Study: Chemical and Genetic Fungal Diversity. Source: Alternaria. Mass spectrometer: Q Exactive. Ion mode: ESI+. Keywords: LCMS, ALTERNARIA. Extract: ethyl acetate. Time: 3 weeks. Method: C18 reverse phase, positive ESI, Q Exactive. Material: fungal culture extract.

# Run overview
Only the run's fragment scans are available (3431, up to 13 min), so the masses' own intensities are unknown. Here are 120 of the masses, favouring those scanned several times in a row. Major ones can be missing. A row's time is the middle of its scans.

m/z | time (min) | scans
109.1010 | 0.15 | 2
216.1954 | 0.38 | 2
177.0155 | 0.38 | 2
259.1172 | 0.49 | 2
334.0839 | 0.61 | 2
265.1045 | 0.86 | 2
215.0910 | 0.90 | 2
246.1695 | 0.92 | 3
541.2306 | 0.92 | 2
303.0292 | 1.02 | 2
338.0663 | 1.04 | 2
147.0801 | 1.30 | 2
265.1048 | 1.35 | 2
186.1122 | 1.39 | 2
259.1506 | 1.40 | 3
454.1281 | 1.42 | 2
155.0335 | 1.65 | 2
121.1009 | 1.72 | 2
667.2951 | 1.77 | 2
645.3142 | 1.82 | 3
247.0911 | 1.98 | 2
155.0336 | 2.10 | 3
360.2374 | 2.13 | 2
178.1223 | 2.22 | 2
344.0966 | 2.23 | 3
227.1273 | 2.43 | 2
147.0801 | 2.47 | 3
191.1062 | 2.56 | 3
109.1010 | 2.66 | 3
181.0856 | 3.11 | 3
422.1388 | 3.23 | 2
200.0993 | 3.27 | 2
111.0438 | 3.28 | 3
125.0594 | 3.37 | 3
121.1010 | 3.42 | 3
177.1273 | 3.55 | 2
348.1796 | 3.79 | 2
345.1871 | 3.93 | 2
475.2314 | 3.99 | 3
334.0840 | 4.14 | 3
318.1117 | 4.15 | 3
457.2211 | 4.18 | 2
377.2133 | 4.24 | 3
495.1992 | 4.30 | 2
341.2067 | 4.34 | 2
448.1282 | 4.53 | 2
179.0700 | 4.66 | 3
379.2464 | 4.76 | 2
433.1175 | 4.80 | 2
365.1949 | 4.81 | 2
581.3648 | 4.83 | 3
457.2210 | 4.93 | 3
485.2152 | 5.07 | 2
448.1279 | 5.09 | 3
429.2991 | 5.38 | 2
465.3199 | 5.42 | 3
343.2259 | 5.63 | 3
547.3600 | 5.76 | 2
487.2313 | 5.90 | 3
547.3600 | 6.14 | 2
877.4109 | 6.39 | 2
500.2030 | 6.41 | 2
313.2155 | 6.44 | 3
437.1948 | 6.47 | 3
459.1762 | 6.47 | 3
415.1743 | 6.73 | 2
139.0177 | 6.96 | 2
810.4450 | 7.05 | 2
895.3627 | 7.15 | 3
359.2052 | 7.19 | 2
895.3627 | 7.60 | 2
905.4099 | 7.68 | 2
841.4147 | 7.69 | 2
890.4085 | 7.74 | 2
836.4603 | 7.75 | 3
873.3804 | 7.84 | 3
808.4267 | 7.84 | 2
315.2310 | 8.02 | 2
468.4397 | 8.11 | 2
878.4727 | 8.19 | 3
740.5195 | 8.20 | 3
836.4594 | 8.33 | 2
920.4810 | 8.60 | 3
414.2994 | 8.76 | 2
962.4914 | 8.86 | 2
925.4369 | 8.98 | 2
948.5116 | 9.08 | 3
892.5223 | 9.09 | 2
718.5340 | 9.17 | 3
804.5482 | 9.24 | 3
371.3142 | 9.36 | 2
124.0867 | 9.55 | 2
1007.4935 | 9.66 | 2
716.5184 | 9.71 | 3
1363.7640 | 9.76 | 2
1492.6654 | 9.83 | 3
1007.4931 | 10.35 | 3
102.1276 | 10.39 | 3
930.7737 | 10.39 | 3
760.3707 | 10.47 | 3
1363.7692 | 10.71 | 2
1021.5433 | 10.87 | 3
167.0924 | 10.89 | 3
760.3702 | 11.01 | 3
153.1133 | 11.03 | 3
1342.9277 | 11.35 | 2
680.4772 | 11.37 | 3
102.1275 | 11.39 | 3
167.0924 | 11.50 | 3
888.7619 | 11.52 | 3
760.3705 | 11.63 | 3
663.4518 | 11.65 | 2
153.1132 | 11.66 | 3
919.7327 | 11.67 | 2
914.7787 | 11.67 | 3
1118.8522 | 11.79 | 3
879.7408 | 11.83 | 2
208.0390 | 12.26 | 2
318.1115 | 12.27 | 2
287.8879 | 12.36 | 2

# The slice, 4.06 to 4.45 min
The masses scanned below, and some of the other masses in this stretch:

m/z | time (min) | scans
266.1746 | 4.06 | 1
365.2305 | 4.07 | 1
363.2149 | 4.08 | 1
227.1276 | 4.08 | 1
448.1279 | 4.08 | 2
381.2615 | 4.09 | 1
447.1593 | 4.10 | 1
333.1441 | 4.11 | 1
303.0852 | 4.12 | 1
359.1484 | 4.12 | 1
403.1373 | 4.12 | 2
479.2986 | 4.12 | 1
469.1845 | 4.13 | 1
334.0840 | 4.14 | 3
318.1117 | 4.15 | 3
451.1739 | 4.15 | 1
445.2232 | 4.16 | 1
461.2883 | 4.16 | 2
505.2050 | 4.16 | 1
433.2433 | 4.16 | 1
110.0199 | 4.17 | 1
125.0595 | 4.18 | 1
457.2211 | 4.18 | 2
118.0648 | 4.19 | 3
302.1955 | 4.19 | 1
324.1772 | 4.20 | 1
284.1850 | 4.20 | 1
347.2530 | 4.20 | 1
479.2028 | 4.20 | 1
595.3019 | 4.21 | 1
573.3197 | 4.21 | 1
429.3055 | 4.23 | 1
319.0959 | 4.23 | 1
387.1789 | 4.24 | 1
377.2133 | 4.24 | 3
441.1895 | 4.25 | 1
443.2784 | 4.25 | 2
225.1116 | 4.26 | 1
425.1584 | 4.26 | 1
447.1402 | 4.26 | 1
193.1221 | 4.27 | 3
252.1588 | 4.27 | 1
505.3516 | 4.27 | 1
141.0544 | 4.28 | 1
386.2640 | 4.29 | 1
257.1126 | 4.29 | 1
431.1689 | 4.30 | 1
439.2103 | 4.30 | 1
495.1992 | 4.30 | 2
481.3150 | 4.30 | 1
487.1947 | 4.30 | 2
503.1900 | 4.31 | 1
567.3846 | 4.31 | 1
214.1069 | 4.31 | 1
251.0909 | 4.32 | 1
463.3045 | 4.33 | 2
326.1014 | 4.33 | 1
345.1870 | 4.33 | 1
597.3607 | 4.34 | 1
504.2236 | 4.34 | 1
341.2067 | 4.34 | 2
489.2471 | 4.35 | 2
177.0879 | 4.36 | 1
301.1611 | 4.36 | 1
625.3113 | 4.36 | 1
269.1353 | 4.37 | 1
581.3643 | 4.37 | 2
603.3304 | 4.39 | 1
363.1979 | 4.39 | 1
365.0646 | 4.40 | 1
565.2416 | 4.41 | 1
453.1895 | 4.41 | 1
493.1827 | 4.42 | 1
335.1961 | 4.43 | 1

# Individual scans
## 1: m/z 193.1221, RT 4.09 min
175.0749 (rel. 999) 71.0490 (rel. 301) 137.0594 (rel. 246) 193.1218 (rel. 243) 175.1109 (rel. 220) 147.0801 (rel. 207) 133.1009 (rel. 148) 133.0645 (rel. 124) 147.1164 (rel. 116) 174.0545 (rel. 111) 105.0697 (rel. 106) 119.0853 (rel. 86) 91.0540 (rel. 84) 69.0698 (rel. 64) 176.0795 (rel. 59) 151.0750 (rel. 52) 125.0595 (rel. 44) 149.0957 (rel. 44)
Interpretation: The ion is C12H17O2+.
Peak assignments:
m/z 69.0698 C5H9+ (loss of C7H8O2)
m/z 71.0490 C4H7O+ (loss of C8H10O)
m/z 91.0540 C7H7+ (loss of C5H10O2)
m/z 105.0697 C8H9+ (loss of C4H8O2)
m/z 119.0853 C9H11+ (loss of C3H6O2)
m/z 125.0595 C7H9O2+ (loss of C5H8)
m/z 133.0645 C9H9O+ (loss of C3H8O)
m/z 133.1009 C10H13+ (loss of C2H4O2)
m/z 137.0594 C8H9O2+ (loss of C4H8)
m/z 147.0801 C10H11O+ (loss of C2H6O)
m/z 147.1164 C11H15+ (loss of CH2O2)
m/z 149.0957 C10H13O+ (loss of C2H4O)
m/z 151.0750 C9H11O2+ (loss of C3H6)
m/z 175.1109 C12H15O+ (loss of H2O)
m/z 193.1218 C12H17O2+ (precursor)

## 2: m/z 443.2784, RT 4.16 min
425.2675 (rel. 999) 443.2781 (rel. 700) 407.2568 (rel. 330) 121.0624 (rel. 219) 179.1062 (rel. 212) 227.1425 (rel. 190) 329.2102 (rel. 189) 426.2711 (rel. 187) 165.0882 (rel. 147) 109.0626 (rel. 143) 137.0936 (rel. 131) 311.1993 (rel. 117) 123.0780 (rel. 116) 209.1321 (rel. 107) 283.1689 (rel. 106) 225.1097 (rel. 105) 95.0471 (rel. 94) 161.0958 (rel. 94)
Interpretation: C27H39O5+; most likely C27H38O5 as [M+H]+. No structure assigned.
Possible structures for C27H38O5 [M+H]+ (probability):
CC1CCC2(OC1)OC1CC3C4CC=C5CC(=O)CCC5(C)C4CC(=O)C3(C)C1(O)C2C, p=13%
something else, p=87%
Peak assignments:
m/z 161.0958 C11H13O+
m/z 179.1062 C11H15O2+
m/z 209.1321 C16H17+
m/z 227.1425 C16H19O+
m/z 283.1689 C19H23O2+ (loss of C8H16O3)
m/z 311.1993 C21H27O2+ (loss of C6H12O3)
m/z 329.2102 C21H29O3+ (loss of C6H10O2)
m/z 407.2568 C27H35O3+ (loss of 2 H2O)
m/z 425.2675 C27H37O4+ (loss of H2O)
m/z 443.2781 C27H39O5+ (precursor)

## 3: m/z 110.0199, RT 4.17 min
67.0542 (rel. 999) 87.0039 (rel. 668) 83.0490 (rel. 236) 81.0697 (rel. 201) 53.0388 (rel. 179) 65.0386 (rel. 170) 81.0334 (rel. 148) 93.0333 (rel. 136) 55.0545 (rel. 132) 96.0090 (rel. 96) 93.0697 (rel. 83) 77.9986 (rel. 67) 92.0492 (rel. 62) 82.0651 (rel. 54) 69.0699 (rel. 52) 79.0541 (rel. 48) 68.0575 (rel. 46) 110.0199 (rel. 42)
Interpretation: Low-mass fragments fit 65.0386 C5H5+.

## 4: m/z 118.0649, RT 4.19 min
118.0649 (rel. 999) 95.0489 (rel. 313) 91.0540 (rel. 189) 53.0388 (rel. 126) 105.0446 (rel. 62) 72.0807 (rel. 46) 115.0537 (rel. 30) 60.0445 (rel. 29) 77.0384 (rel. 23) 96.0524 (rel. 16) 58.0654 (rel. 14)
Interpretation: The ion is C8H8N+.

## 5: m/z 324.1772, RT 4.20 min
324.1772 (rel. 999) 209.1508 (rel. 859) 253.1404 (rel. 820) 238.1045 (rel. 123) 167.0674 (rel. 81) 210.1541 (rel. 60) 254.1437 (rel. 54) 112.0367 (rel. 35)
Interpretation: C15H27NNaO5+; most likely C15H27NO5 as [M+Na]+. No structure assigned.
Possible structures for C15H27NO5 [M+Na]+ (probability):
CC(NC(=O)C(C)C1CCC(CC(O)C(C)C)O1)C(=O)O (in silico), p=6%
CCC(O)C(C)C1CCC(C(C)C(=O)NC(C)C(=O)O)O1 (in silico), p=5%
something else, p=89%
Peak assignments:
m/z 112.0367 C3H7NNaO2+
m/z 167.0674 C7H12NaO3+ (loss of C8H15NO2)
m/z 209.1508 C11H22NaO2+ (loss of C4H5NO3)
m/z 238.1045 C10H17NNaO4+ (loss of C5H10O)
m/z 253.1404 C12H22NaO4+ (loss of C3H5NO)
m/z 324.1772 C15H27NNaO5+ (precursor)

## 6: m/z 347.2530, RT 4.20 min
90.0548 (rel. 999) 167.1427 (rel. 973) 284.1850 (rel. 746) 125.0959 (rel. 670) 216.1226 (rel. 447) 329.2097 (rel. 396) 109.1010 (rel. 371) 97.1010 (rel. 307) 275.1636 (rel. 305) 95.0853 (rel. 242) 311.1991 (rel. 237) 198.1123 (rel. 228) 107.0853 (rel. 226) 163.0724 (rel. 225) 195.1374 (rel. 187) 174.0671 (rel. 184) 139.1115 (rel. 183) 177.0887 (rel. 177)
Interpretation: C17H35N2O5+; most likely C17H31NO5 as [M+NH4]+. No structure assigned. A better scan would help confirm this.
Peak assignments:
m/z 90.0548 C3H8NO2+
m/z 95.0853 C7H11+
m/z 97.1010 C7H13+
m/z 107.0853 C8H11+
m/z 109.1010 C8H13+
m/z 125.0959 C8H13O+
m/z 139.1115 C9H15O+
m/z 167.1427 C11H19O+ (loss of C6H16N2O4)
m/z 174.0671 C11H10O2+•
m/z 216.1226 C10H18NO4+ (loss of C7H17NO)
m/z 284.1850 C15H26NO4+

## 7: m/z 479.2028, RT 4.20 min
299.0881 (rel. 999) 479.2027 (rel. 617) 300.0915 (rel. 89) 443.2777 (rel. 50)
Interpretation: C26H32NaO7+; most likely C26H32O7 as [M+Na]+. No structure assigned.
Peak assignments:
m/z 299.0881 C15H16NaO5+ (loss of C11H16O2)
m/z 479.2027 C26H32NaO7+ (precursor)

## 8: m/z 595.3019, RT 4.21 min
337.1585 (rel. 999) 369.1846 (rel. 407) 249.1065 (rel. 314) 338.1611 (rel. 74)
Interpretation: Best ion formula, uncertain: C36H44NaO6+. Another ion of the same compound would help confirm this.
Peak assignments:
m/z 337.1585 C25H21O+
m/z 369.1846 C26H25O2+

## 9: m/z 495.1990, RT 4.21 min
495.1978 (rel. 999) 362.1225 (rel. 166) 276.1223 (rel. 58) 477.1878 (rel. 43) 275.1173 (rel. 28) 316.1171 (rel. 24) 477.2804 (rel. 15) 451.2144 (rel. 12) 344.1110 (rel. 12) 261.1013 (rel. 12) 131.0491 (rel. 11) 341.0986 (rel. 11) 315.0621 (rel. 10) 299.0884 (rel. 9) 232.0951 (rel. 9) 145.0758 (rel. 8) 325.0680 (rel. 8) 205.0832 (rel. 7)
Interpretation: Best ion formula, uncertain: C26H32NaO8+. Another ion of the same compound would help confirm this.

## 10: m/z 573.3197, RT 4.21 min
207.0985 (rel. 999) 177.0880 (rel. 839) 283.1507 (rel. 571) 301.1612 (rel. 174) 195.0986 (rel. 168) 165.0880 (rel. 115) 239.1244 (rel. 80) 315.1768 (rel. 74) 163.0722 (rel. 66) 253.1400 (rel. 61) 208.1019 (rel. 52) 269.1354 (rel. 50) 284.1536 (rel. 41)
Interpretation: Best ion formula, uncertain: C36H45O6+. Another ion of the same compound would help confirm this. Some main peaks are unassigned, so the spectrum may be mixed.

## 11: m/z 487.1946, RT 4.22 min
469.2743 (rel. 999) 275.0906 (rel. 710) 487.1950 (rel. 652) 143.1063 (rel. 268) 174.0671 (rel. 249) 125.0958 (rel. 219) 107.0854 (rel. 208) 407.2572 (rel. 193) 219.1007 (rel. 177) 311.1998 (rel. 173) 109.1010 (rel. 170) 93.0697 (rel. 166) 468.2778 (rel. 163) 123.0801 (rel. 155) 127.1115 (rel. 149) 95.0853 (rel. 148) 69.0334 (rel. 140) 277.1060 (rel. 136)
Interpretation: The ion is C26H31O9+. A better scan would help confirm this.
Peak assignments:
m/z 69.0334 C4H5O+
m/z 93.0697 C7H9+
m/z 95.0853 C7H11+
m/z 107.0854 C8H11+
m/z 109.1010 C8H13+
m/z 123.0801 C8H11O+
m/z 125.0958 C8H13O+
m/z 127.1115 C8H15O+
m/z 143.1063 C8H15O2+
m/z 174.0671 C11H10O2+•
m/z 219.1007 C13H15O3+
m/z 275.0906 C15H15O5+
m/z 277.1060 C15H17O5+
m/z 311.1998 C21H27O2+ (loss of C5H4O7)
m/z 487.1950 C26H31O9+ (precursor)

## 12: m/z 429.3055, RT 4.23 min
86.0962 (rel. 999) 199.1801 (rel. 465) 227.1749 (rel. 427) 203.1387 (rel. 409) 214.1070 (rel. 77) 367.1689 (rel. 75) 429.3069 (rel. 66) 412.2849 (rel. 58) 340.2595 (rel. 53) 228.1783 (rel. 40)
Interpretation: C21H41N4O5+; most likely C21H40N4O5 as [M+H]+. No structure assigned. Likely class: Polypeptides.
Peak assignments:
m/z 86.0962 C5H12N+
m/z 199.1801 C11H23N2O+
m/z 203.1387 C9H19N2O3+
m/z 214.1070 C10H16NO4+
m/z 227.1749 C12H23N2O2+
m/z 340.2595 C18H34N3O3+ (loss of C3H7NO2)
m/z 429.3069 C21H41N4O5+ (precursor)

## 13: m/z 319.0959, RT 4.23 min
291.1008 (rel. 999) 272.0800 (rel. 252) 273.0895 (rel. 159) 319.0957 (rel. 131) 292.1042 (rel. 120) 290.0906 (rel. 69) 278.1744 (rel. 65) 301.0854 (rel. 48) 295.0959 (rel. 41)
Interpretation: The ion is C20H15O4+.
Peak assignments:
m/z 273.0895 C19H13O2+ (loss of CH2O2)
m/z 291.1008 C19H15O3+ (loss of CO)
m/z 301.0854 C20H13O3+ (loss of H2O)
m/z 319.0957 C20H15O4+ (precursor)

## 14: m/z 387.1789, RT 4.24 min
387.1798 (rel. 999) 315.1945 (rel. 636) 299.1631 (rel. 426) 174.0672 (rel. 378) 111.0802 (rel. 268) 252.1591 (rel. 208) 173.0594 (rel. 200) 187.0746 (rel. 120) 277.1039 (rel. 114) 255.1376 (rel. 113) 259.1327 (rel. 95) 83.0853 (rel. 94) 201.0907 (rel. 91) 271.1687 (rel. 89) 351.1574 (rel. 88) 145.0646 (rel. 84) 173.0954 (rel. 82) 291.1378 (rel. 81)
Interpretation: The ion is C22H27O6+.
Peak assignments:
m/z 83.0853 C6H11+
m/z 111.0802 C7H11O+
m/z 145.0646 C10H9O+
m/z 173.0594 C11H9O2+
m/z 173.0954 C12H13O+
m/z 174.0672 C11H10O2+•
m/z 187.0746 C12H11O2+
m/z 201.0907 C13H13O2+ (loss of C9H14O4)
m/z 255.1376 C17H19O2+ (loss of C5H8O4)
m/z 259.1327 C16H19O3+ (loss of C6H8O3)
m/z 271.1687 C18H23O2+ (loss of C4H4O4)
m/z 291.1378 C20H19O2+
m/z 299.1631 C19H23O3+ (loss of C3H4O3)
m/z 315.1945 C20H27O3+ (loss of C2O3)
m/z 351.1574 C22H23O4+ (loss of 2 H2O)
m/z 387.1798 C22H27O6+ (precursor)

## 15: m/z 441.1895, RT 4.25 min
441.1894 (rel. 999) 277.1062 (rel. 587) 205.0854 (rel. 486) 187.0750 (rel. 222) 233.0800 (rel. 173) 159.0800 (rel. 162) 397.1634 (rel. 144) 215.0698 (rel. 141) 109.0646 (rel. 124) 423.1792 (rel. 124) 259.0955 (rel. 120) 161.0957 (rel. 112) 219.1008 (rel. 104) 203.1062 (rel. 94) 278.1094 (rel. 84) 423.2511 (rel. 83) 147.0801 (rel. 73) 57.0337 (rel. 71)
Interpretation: The ion is C25H29O7+.
Peak assignments:
m/z 57.0337 C3H5O+
m/z 109.0646 C7H9O+
m/z 147.0801 C10H11O+
m/z 159.0800 C11H11O+
m/z 161.0957 C11H13O+
m/z 187.0750 C12H11O2+
m/z 203.1062 C13H15O2+
m/z 205.0854 C12H13O3+
m/z 215.0698 C13H11O3+
m/z 219.1008 C13H15O3+
m/z 233.0800 C13H13O4+
m/z 259.0955 C15H15O4+ (loss of C10H14O3)
m/z 277.1062 C15H17O5+ (loss of C10H12O2)
m/z 397.1634 C23H25O6+ (loss of C2H4O)
m/z 423.1792 C25H27O6+ (loss of H2O)
m/z 441.1894 C25H29O7+ (precursor)

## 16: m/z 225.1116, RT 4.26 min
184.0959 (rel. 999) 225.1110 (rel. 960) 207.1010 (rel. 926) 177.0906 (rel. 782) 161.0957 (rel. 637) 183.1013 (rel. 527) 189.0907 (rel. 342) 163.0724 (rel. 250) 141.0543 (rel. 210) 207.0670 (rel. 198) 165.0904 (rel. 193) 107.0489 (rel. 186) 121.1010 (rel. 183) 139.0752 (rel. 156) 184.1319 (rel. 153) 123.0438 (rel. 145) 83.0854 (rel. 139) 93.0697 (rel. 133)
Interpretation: The ion is C12H17O4+. A better scan would help confirm this.
Peak assignments:
m/z 83.0854 C6H11+ (loss of C6H6O4)
m/z 93.0697 C7H9+ (loss of C5H8O4)
m/z 107.0489 C7H7O+ (loss of C5H10O3)
m/z 123.0438 C7H7O2+ (loss of C5H10O2)
m/z 139.0752 C8H11O2+ (loss of C4H6O2)
m/z 141.0543 C7H9O3+ (loss of C5H8O)
m/z 161.0957 C11H13O+ (loss of CH2O2 + H2O)
m/z 165.0904 C10H13O2+ (loss of C2H4O2)
m/z 177.0906 C11H13O2+ (loss of CH4O2)
m/z 183.1013 C10H15O3+ (loss of C2H2O)
m/z 189.0907 C12H13O2+ (loss of 2 H2O)
m/z 207.1010 C12H15O3+ (loss of H2O)
m/z 225.1110 C12H17O4+ (precursor)

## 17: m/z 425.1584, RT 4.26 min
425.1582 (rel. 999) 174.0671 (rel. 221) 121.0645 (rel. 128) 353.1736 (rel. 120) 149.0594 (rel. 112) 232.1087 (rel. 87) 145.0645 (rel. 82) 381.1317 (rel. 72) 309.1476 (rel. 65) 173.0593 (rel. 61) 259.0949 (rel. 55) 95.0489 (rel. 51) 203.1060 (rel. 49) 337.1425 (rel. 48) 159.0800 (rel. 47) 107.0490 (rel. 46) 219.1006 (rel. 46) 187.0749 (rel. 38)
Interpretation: C24H25O7+; most likely C24H24O7 as [M+H]+. No structure assigned.
Peak assignments:
m/z 95.0489 C6H7O+
m/z 107.0490 C7H7O+
m/z 121.0645 C8H9O+
m/z 145.0645 C10H9O+
m/z 149.0594 C9H9O2+
m/z 159.0800 C11H11O+
m/z 173.0593 C11H9O2+
m/z 174.0671 C11H10O2+•
m/z 187.0749 C12H11O2+
m/z 203.1060 C13H15O2+
m/z 219.1006 C13H15O3+
m/z 232.1087 C14H16O3+•
m/z 309.1476 C20H21O3+ (loss of C4H4O4)
m/z 337.1425 C21H21O4+ (loss of C3H4O3)
m/z 353.1736 C22H25O4+ (loss of C2O3)
m/z 381.1317 C22H21O6+ (loss of C2H4O)
m/z 425.1582 C24H25O7+ (precursor)

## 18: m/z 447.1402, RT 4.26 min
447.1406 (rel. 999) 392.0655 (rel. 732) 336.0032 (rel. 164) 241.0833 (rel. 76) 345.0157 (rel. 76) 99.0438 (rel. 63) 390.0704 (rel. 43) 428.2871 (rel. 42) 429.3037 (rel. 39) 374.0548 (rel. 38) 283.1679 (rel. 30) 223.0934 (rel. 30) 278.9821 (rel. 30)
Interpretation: Appears at about the same time as scan 17, and the two masses fit one molecule, C24H24O7, as [M+H]+ there and [M+Na]+ here. That would make the ion C24H24NaO7+.

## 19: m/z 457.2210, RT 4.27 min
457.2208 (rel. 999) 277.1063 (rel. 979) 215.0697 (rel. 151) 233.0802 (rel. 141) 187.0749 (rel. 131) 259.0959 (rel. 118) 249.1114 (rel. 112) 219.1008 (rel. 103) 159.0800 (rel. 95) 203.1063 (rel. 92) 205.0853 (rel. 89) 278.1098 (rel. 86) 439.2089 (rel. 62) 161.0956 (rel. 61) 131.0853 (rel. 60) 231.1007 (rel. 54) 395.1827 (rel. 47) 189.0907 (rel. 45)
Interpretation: Elutes with scan 7, and the two masses fit one molecule, C26H32O7, as [M+Na]+ there and [M+H]+ here. The ion is then C26H33O7+.
Peak assignments:
m/z 131.0853 C10H11+
m/z 159.0800 C11H11O+
m/z 161.0956 C11H13O+
m/z 187.0749 C12H11O2+
m/z 189.0907 C12H13O2+
m/z 203.1063 C13H15O2+
m/z 205.0853 C12H13O3+
m/z 215.0697 C13H11O3+
m/z 219.1008 C13H15O3+
m/z 231.1007 C14H15O3+
m/z 233.0802 C13H13O4+
m/z 249.1114 C14H17O4+
m/z 259.0959 C15H15O4+ (loss of C11H18O3)
m/z 277.1063 C15H17O5+ (loss of C11H16O2)
m/z 457.2208 C26H33O7+ (precursor)

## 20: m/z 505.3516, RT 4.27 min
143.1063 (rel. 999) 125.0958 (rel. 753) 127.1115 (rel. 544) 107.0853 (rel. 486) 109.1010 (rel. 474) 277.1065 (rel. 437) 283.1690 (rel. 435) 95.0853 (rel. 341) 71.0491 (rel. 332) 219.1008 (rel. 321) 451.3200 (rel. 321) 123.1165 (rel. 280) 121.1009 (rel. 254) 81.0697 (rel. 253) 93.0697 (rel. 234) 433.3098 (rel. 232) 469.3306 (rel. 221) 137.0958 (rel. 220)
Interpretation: C30H49O6+; most likely C30H48O6 as [M+H]+. No structure assigned.
Peak assignments:
m/z 71.0491 C4H7O+
m/z 81.0697 C6H9+
m/z 93.0697 C7H9+
m/z 95.0853 C7H11+
m/z 107.0853 C8H11+
m/z 109.1010 C8H13+
m/z 123.1165 C9H15+
m/z 125.0958 C8H13O+
m/z 127.1115 C8H15O+
m/z 137.0958 C9H13O+
m/z 143.1063 C8H15O2+
m/z 219.1008 C13H15O3+
m/z 277.1065 C15H17O5+
m/z 433.3098 C30H41O2+
m/z 451.3200 C30H43O3+ (loss of 3 H2O)
m/z 469.3306 C30H45O4+ (loss of 2 H2O)

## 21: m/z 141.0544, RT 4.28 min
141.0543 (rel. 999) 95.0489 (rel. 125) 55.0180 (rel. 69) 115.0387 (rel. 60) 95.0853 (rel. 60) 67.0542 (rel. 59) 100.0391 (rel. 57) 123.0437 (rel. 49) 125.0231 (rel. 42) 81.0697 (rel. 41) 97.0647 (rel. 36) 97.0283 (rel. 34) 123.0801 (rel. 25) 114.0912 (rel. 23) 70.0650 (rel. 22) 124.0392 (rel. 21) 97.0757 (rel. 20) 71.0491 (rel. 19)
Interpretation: Losses from the precursor: H2O to 123.0437, CO2 to 97.0647, CH2O2 to 95.0489, C2H2O3 to 67.0542. Low-mass fragments fit 125.0231 C6H5O3+, 123.0437 C7H7O2+, 115.0387 C5H7O3+, 100.0391 C4H6NO2+, 97.0647 C6H9O+, 97.0283 C5H5O2+, 95.0489 C6H7O+, 81.0697 C6H9+, 71.0491 C4H7O+, 67.0542 C5H7+, 55.0180 C3H3O+.

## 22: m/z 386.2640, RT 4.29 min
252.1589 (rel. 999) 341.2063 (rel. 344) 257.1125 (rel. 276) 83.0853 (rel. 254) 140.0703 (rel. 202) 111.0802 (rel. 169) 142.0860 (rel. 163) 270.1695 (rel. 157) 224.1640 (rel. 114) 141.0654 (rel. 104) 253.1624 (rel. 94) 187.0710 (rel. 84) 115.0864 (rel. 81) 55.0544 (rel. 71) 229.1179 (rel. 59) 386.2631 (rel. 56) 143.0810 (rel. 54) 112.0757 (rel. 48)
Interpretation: The ion is C19H36N3O5+.
Peak assignments:
m/z 55.0544 C4H7+
m/z 83.0853 C6H11+
m/z 111.0802 C7H11O+
m/z 112.0757 C6H10NO+
m/z 115.0864 C5H11N2O+
m/z 140.0703 C7H10NO2+
m/z 141.0654 C6H9N2O2+
m/z 142.0860 C7H12NO2+
m/z 143.0810 C6H11N2O2+
m/z 187.0710 C7H11N2O4+ (loss of C12H25NO)
m/z 224.1640 C13H22NO2+ (loss of C6H14N2O3)
m/z 229.1179 C10H17N2O4+ (loss of C9H19NO)
m/z 252.1589 C14H22NO3+ (loss of C5H14N2O2)
m/z 257.1125 C11H17N2O5+ (loss of C8H19N)
m/z 270.1695 C14H24NO4+ (loss of C5H12N2O)
m/z 341.2063 C17H29N2O5+ (loss of C2H7N)
m/z 386.2631 C19H36N3O5+ (precursor)

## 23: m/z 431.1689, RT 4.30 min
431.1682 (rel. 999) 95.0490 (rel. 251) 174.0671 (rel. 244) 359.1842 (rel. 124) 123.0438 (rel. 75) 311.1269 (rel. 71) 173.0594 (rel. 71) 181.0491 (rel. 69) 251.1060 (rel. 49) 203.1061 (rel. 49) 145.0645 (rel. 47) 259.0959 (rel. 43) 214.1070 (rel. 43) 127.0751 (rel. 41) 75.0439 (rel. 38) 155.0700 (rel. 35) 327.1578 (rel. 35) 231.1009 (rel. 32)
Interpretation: Best ion formula, uncertain: C23H27O8+.
Peak assignments:
m/z 75.0439 C3H7O2+
m/z 95.0490 C6H7O+
m/z 123.0438 C7H7O2+
m/z 127.0751 C7H11O2+
m/z 145.0645 C10H9O+
m/z 155.0700 C8H11O3+
m/z 173.0594 C11H9O2+
m/z 174.0671 C11H10O2+•
m/z 181.0491 C9H9O4+
m/z 203.1061 C13H15O2+
m/z 231.1009 C14H15O3+
m/z 251.1060 C17H15O2+ (loss of C6H12O6)
m/z 259.0959 C15H15O4+ (loss of C8H12O4)
m/z 311.1269 C19H19O4+ (loss of C4H8O4)
m/z 327.1578 C20H23O4+ (loss of C3H4O4)
m/z 359.1842 C21H27O5+ (loss of C2O3)
m/z 431.1682 C23H27O8+ (precursor)

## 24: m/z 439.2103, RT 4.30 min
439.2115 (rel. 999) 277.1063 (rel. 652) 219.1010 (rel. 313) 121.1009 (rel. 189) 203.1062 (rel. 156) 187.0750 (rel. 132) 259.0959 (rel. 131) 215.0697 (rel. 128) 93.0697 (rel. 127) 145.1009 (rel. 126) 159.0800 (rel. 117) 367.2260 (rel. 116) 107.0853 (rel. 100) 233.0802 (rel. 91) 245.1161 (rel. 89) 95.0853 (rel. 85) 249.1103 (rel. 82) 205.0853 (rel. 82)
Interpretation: C26H31O6+; most likely C26H30O6 as [M+H]+. No structure assigned.
Peak assignments:
m/z 93.0697 C7H9+
m/z 95.0853 C7H11+
m/z 107.0853 C8H11+
m/z 145.1009 C11H13+
m/z 159.0800 C11H11O+
m/z 187.0750 C12H11O2+
m/z 203.1062 C13H15O2+
m/z 205.0853 C12H13O3+
m/z 215.0697 C13H11O3+
m/z 219.1010 C13H15O3+
m/z 233.0802 C13H13O4+
m/z 245.1161 C15H17O3+ (loss of C11H14O3)
m/z 259.0959 C15H15O4+ (loss of C11H16O2)
m/z 277.1063 C15H17O5+ (loss of C11H14O)
m/z 367.2260 C24H31O3+ (loss of C2O3)
m/z 439.2115 C26H31O6+ (precursor)

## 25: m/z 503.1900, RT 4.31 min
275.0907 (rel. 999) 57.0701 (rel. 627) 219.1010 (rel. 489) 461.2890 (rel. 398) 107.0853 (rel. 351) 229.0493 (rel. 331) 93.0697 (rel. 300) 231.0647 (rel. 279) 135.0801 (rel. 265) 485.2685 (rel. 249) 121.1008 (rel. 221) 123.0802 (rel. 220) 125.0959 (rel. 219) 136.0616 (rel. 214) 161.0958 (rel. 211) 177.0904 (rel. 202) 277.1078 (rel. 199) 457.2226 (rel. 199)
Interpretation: Best ion formula, uncertain: C26H31O10+.
Peak assignments:
m/z 57.0701 C4H9+
m/z 93.0697 C7H9+
m/z 107.0853 C8H11+
m/z 123.0802 C8H11O+
m/z 125.0959 C8H13O+
m/z 135.0801 C9H11O+
m/z 161.0958 C11H13O+
m/z 177.0904 C11H13O2+
m/z 219.1010 C13H15O3+
m/z 229.0493 C13H9O4+
m/z 231.0647 C13H11O4+
m/z 275.0907 C15H15O5+

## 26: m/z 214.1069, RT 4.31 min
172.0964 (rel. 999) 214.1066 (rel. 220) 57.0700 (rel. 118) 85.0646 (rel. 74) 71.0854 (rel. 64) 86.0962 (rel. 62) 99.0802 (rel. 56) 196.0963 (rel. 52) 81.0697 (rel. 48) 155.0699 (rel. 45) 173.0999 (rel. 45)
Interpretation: The ion is C10H16NO4+.
Peak assignments:
m/z 57.0700 C4H9+ (loss of C6H7NO4)
m/z 71.0854 C5H11+ (loss of C5H5NO4)
m/z 81.0697 C6H9+ (loss of C4H7NO4)
m/z 85.0646 C5H9O+ (loss of C5H7NO3)
m/z 86.0962 C5H12N+ (loss of C5H4O4)
m/z 99.0802 C6H11O+ (loss of C4H5NO3)
m/z 155.0699 C8H11O3+ (loss of C2H5NO)
m/z 172.0964 C8H14NO3+ (loss of C2H2O)
m/z 196.0963 C10H14NO3+ (loss of H2O)
m/z 214.1066 C10H16NO4+ (precursor)

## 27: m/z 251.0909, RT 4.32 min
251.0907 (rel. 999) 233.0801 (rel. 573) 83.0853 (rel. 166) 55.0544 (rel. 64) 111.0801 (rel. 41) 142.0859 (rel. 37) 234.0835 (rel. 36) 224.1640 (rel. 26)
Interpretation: C13H14O5, seen as [M+H]+; assigned to Citrinin, CC1=C2C(=COC(C)C2C)C(=O)C(C(=O)O)=C1O. Likely class: Benzopyrans.
Possible structures for C13H14O5 [M+H]+ (probability):
Citrinin, CC1=C2C(=COC(C)C2C)C(=O)C(C(=O)O)=C1O, p=96%
something else, p=4%
Peak assignments:
m/z 55.0544 C4H7+ (loss of C9H8O5)
m/z 83.0853 C6H11+ (loss of C7H4O5)
m/z 111.0801 C7H11O+ (loss of C6H4O4)
m/z 233.0801 C13H13O4+ (loss of H2O)
m/z 251.0907 C13H15O5+ (precursor)

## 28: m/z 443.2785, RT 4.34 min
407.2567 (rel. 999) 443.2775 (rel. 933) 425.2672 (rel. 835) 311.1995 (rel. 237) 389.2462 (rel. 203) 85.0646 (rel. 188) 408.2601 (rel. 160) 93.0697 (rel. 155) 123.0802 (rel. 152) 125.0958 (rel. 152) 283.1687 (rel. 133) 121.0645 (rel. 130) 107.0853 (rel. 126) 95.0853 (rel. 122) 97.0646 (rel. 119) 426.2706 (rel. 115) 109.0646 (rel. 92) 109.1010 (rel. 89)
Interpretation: The ion is C27H39O5+.
Peak assignments:
m/z 85.0646 C5H9O+
m/z 93.0697 C7H9+
m/z 95.0853 C7H11+
m/z 97.0646 C6H9O+
m/z 107.0853 C8H11+
m/z 109.0646 C7H9O+
m/z 109.1010 C8H13+
m/z 121.0645 C8H9O+
m/z 123.0802 C8H11O+
m/z 125.0958 C8H13O+
m/z 283.1687 C19H23O2+ (loss of C8H16O3)
m/z 311.1995 C21H27O2+ (loss of C6H12O3)
m/z 389.2462 C27H33O2+ (loss of 3 H2O)
m/z 407.2567 C27H35O3+ (loss of 2 H2O)
m/z 425.2672 C27H37O4+ (loss of H2O)
m/z 443.2775 C27H39O5+ (precursor)

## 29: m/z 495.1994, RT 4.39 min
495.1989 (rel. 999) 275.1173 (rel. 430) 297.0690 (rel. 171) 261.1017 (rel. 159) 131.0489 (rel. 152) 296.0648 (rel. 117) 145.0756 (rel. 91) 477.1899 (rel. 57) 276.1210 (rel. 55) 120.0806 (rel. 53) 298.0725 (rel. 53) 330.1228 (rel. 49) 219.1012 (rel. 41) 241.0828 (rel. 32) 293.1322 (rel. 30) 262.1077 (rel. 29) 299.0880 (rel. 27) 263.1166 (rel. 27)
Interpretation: Formula only (level 4): C22H23FN10O3, [M+H]+.
Peak assignments:
m/z 120.0806 C8H10N+
m/z 131.0489 C9H7O+
m/z 145.0756 C9H9N2+
m/z 219.1012 C13H15O3+
m/z 241.0828 C11H9N6O+
m/z 299.0880 C13H11N6O3+ (loss of C9H13FN4)
m/z 477.1899 C22H22FN10O2+ (loss of H2O)
m/z 495.1989 C22H24FN10O3+ (precursor)

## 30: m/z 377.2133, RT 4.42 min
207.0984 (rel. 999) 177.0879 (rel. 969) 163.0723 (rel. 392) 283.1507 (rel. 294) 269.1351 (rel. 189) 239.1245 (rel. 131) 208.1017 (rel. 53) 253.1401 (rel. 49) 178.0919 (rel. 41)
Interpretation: [M+H]+ of C14H28N6O6; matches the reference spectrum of COCN(COC)c1nc(N(CO)COC)nc(N(COC)COC)n1. Regioisomers cannot be ruled out by MS2.
Peak assignments:
m/z 163.0723 C6H7N6+
m/z 177.0879 C7H9N6+
m/z 207.0984 C8H11N6O+
m/z 283.1507 C11H19N6O3+

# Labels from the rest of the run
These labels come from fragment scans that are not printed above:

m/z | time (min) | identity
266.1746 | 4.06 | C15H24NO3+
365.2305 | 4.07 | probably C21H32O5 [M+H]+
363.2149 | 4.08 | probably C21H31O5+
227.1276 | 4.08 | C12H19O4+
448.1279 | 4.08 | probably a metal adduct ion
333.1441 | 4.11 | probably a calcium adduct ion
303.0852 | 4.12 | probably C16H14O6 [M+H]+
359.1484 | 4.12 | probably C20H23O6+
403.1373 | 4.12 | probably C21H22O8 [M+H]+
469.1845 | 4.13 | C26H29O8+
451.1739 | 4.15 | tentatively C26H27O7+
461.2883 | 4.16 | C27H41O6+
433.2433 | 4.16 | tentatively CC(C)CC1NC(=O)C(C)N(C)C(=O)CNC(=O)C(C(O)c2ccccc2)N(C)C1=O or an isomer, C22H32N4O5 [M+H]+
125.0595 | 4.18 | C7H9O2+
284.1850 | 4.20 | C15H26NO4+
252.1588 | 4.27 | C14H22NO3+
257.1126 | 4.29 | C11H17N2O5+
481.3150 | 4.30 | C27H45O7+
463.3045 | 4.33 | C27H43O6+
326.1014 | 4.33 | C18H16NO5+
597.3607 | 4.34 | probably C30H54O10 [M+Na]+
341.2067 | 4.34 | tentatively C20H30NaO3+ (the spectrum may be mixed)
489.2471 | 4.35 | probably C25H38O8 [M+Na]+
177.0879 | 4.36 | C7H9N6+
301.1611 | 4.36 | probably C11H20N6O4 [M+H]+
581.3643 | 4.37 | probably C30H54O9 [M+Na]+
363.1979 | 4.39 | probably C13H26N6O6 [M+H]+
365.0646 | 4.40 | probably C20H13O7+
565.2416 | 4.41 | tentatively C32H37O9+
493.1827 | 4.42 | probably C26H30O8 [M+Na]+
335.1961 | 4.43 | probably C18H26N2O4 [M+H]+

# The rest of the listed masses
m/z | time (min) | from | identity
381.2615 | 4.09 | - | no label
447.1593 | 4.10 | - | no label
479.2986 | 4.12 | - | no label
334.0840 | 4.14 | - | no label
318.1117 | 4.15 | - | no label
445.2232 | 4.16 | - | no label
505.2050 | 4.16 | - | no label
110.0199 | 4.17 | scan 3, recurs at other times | no label (perhaps background, or a peak's tail)
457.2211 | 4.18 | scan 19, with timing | probably [M+H]+ of the molecule that gives 479.2028 (C26H32O7)
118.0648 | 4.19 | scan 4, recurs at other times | probably C8H8N+ (perhaps background, or a peak's tail)
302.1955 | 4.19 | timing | probably [M+H]+ of the molecule that gives 324.1772 (C15H27NO5)
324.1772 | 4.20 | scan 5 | probably C15H27NO5 [M+Na]+
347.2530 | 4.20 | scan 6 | probably C17H31NO5 [M+NH4]+
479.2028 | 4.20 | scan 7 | probably C26H32O7 [M+Na]+
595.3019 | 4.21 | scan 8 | tentatively C36H44NaO6+
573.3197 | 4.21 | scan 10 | tentatively C36H45O6+ (the spectrum may be mixed)
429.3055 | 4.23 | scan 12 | probably C21H40N4O5 [M+H]+
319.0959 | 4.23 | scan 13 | C20H15O4+
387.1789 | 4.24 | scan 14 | C22H27O6+
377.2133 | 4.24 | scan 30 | putatively COCN(CO)c1nc(N(COC)COC)nc(N(COC)COC)n1, C14H28N6O6 [M+H]+, usually a lab contaminant
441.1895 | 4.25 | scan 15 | C25H29O7+
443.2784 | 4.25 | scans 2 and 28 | probably C27H38O5 [M+H]+
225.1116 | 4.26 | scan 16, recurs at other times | probably C12H17O4+ (perhaps background, or a peak's tail)
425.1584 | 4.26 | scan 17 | probably C24H24O7 [M+H]+
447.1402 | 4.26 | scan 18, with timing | probably [M+Na]+ of the molecule that gives 425.1584 (C24H24O7)
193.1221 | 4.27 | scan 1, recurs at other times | C12H17O2+ (perhaps background, or a peak's tail)
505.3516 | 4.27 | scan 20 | probably C30H48O6 [M+H]+
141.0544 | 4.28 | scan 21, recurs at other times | no label (perhaps background, or a peak's tail)
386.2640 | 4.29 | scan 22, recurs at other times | C19H36N3O5+ (perhaps background, or a peak's tail)
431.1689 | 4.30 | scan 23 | tentatively C23H27O8+
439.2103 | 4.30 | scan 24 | probably C26H30O6 [M+H]+
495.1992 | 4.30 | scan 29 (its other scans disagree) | probably C22H23FN10O3 [M+H]+
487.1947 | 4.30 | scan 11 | probably C26H31O9+
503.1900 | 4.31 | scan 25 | tentatively C26H31O10+
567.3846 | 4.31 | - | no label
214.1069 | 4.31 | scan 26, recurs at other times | C10H16NO4+ (perhaps background, or a peak's tail)
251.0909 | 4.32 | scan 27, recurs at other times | Citrinin, C13H14O5 [M+H]+ (perhaps background, or a peak's tail)
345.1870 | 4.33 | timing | probably [M+H-H2O]+ of the molecule that gives 363.1979 (C13H26N6O6)
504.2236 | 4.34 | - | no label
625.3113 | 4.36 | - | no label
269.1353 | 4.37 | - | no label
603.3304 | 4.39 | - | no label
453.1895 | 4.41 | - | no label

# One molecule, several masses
- At 4.20 min, 2 masses probably come from one molecule, C15H27NO5: 324.1772 [M+Na]+ and 302.1955 [M+H]+.
- At 4.20 min, 2 masses probably come from one molecule, C26H32O7: 479.2028 [M+Na]+ and 457.2211 [M+H]+.
- At 4.26 min, 2 masses probably come from one molecule, C24H24O7: 425.1584 [M+H]+ and 447.1402 [M+Na]+.
- At 4.39 min, 2 masses probably come from one molecule, C13H26N6O6: 363.1979 [M+H]+ and 345.1870 [M+H-H2O]+.